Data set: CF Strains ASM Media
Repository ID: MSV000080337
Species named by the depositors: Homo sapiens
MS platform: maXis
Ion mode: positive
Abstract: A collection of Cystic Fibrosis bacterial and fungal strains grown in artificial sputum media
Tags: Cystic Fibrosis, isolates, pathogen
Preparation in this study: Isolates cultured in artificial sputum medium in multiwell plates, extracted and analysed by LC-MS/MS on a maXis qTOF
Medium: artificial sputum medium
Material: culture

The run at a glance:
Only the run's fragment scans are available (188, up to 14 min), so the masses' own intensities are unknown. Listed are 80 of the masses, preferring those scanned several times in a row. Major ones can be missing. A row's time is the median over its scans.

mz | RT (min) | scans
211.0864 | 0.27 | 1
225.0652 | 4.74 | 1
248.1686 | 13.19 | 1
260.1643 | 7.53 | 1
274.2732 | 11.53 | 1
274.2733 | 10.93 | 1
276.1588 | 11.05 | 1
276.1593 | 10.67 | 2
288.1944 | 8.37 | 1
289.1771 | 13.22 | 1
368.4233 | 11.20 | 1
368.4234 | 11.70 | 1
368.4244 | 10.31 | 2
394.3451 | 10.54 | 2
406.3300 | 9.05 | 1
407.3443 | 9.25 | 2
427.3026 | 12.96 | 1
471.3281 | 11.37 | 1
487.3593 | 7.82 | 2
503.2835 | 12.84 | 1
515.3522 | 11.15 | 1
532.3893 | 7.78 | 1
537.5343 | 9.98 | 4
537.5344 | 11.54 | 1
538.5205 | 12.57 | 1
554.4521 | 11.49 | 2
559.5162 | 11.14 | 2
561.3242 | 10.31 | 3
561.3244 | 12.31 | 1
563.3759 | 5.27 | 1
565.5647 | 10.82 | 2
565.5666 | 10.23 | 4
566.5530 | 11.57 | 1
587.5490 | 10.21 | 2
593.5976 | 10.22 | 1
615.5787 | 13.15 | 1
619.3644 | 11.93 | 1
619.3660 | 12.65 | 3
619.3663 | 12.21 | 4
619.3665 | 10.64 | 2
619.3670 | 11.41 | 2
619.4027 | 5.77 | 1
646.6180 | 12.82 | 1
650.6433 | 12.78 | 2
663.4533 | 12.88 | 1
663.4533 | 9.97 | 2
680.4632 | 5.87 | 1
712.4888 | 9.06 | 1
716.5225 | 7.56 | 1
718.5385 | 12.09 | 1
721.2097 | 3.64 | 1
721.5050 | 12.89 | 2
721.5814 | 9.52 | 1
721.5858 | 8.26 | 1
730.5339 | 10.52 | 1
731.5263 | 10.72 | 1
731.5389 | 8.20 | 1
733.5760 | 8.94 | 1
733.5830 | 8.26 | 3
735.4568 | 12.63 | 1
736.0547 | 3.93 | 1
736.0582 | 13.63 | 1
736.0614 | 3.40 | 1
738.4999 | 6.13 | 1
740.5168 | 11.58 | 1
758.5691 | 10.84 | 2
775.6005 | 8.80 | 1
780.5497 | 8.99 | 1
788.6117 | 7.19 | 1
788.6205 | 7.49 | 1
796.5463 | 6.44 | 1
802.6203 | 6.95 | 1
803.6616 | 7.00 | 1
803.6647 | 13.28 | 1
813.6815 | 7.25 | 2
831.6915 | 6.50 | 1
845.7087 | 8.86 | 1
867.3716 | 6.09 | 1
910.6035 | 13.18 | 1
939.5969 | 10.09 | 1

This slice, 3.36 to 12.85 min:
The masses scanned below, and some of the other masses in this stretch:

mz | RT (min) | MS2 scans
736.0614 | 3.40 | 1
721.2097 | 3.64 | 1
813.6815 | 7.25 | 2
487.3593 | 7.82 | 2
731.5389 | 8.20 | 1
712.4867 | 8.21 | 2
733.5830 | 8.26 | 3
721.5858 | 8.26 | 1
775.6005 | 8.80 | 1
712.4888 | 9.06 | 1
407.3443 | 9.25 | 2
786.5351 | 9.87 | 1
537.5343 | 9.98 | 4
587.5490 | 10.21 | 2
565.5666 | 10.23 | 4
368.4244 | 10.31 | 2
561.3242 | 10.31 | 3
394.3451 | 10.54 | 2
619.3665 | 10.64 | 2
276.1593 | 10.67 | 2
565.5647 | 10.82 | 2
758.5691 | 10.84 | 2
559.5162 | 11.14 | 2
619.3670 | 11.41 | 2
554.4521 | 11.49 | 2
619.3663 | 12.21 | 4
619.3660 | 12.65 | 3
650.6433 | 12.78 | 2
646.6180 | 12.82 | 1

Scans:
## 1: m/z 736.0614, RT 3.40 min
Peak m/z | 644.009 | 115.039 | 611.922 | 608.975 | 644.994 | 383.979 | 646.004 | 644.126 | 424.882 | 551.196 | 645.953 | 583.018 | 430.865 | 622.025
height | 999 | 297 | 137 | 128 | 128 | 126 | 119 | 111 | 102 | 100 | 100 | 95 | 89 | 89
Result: Losses from the precursor: C3H9NO2 to 644.994. Low-mass fragments fit 115.039 C5H7O3+. No formula scored well. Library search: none.

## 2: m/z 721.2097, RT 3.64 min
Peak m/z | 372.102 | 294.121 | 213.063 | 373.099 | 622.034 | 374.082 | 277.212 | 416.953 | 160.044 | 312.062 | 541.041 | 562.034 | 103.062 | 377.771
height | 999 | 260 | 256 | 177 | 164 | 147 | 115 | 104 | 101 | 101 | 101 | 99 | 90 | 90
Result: Tentative composition C32H38N6NaO8S2+. (p = 0.74).
Peaks:
- 562.034 C24H17N3NaO8S2+ (C8H21N3 lost)

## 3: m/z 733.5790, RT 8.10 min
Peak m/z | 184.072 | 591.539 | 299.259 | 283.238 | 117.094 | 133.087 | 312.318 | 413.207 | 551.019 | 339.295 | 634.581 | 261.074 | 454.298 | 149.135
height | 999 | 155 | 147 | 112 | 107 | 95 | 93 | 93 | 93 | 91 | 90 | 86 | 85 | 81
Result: Tentatively the lipid PC O-32:2 (C40H78NO7P, [M+NH4]+). This scan alone may not settle the call. (p = 0.60).
Peaks:
- 634.581 C40H76NO4+
- 283.238 C16H31N2O2+

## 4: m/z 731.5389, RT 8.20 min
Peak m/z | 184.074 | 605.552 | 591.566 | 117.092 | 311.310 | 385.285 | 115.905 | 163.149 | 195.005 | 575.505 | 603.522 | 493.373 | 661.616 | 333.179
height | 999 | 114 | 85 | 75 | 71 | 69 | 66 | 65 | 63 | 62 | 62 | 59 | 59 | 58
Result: Low-mass fragments fit 163.149 C12H19+, 117.092 C6H13O2+. No formula scored well. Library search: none.

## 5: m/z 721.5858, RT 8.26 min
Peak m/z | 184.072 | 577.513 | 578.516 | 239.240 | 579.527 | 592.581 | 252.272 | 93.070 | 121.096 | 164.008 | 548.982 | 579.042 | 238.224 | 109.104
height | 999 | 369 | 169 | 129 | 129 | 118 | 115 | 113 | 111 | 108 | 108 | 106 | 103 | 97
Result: Tentative composition C39H82N2O7P+. (p = 0.57).
Peaks:
- 184.072 C5H15NO4P+
- 121.096 C4H13N2O2+
- 93.070 C7H9+

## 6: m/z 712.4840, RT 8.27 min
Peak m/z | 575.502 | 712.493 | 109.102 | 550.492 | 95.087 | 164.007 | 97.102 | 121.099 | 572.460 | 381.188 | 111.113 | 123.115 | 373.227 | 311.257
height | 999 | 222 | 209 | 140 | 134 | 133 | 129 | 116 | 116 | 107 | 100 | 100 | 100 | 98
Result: Tentatively the lipid PE 32:1 (C37H72NO8P, [M+Na]+). This spectrum alone may not be enough to confirm it. (p = 0.52).
Peaks:
- 712.493 C37H72NNaO8P+ (precursor)
- 575.502 C35H68NaO4+ (C2H4NO4P lost)
- 164.007 C2H8NNaO4P+
- 109.102 C8H13+
- 97.102 C7H13+

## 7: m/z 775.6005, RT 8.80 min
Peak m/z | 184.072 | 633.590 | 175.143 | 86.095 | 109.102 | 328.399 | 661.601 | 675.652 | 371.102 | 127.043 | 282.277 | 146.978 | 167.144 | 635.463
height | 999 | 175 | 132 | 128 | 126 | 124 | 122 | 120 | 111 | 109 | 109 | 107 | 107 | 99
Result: Tentative composition C42H84N2O8P+. (p = 0.57).
Peaks:
- 635.463 C34H68O8P+ (C8H16N2 lost)
- 184.072 C5H15NO4P+
- 175.143 C8H19N2O2+
- 167.144 C11H19O+
- 109.102 C8H13+

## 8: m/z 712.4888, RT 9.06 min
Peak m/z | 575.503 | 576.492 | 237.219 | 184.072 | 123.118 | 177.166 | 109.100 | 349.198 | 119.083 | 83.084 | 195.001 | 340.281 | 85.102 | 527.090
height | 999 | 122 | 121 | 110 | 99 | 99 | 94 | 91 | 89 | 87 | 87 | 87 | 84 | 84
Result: Tentative composition C39H71NO8P+. (p = 0.77).
Peaks:
- 575.503 C37H67O4+ (C2H4NO4P lost)
- 349.198 C27H25+
- 184.072 C5H15NO4P+
- 123.118 C9H15+
- 109.100 C8H13+
- 85.102 C6H13+

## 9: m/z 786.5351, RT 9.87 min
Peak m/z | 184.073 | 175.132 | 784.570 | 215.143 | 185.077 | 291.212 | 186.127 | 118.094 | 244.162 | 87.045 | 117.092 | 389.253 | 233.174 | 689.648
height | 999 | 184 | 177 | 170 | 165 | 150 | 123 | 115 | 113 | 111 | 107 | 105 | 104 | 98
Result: Low-mass fragments fit 117.092 C6H13O2+, 87.045 C4H7O2+. No formula scored well. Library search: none.

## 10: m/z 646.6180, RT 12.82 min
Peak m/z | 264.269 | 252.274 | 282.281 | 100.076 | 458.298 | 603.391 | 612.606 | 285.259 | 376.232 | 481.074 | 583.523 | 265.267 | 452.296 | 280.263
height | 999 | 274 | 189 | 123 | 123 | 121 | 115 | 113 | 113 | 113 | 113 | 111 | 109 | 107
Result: Tentatively the lipid Cer 42:3;O2 (C42H79NO3, [M+H]+). (p = 0.57).
Peaks:
- 285.259 C21H33+
- 282.281 C18H36NO+
- 280.263 C18H34NO+
- 264.269 C18H34N+
- 100.076 C5H10NO+

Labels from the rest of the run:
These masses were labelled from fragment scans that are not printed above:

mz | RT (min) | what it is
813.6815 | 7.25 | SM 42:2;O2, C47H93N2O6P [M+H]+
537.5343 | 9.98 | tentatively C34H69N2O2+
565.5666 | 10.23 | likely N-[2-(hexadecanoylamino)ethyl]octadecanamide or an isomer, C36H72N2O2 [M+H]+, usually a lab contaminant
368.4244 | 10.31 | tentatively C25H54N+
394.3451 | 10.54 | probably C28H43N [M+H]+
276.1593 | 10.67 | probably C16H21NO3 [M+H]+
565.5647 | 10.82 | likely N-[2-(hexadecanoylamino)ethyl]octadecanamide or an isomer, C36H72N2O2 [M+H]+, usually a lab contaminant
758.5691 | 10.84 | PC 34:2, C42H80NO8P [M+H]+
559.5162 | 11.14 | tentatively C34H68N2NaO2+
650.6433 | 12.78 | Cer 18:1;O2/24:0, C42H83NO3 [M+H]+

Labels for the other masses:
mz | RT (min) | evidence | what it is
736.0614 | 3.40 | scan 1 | unlabelled
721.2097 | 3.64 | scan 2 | tentatively C32H38N6NaO8S2+
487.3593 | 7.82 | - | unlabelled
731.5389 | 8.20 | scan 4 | unlabelled
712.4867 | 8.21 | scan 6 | tentatively PE 32:1, C37H72NO8P [M+Na]+
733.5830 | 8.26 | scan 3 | tentatively PC O-32:2, C40H78NO7P [M+NH4]+
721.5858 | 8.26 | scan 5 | tentatively C39H82N2O7P+
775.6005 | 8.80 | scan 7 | tentatively C42H84N2O8P+
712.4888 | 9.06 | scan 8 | tentatively C39H71NO8P+
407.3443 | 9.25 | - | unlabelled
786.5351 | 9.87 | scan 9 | unlabelled
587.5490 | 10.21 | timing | probably [M+Na]+ of the molecule that gives 565.5666 (likely N-[2-(hexadecanoylamino)ethyl]octadecanamide or an isomer), usually a lab contaminant
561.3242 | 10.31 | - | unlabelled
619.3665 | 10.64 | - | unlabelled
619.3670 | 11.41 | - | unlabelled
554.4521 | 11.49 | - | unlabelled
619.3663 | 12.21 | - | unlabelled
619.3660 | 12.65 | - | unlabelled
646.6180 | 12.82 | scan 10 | tentatively Cer 42:3;O2, C42H79NO3 [M+H]+

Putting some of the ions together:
- At 10.23 min, 2 masses probably come from one molecule, likely N-[2-(hexadecanoylamino)ethyl]octadecanamide or an isomer (C36H72N2O2), usually a lab contaminant: 565.5666 [M+H]+ and 587.5490 [M+Na]+.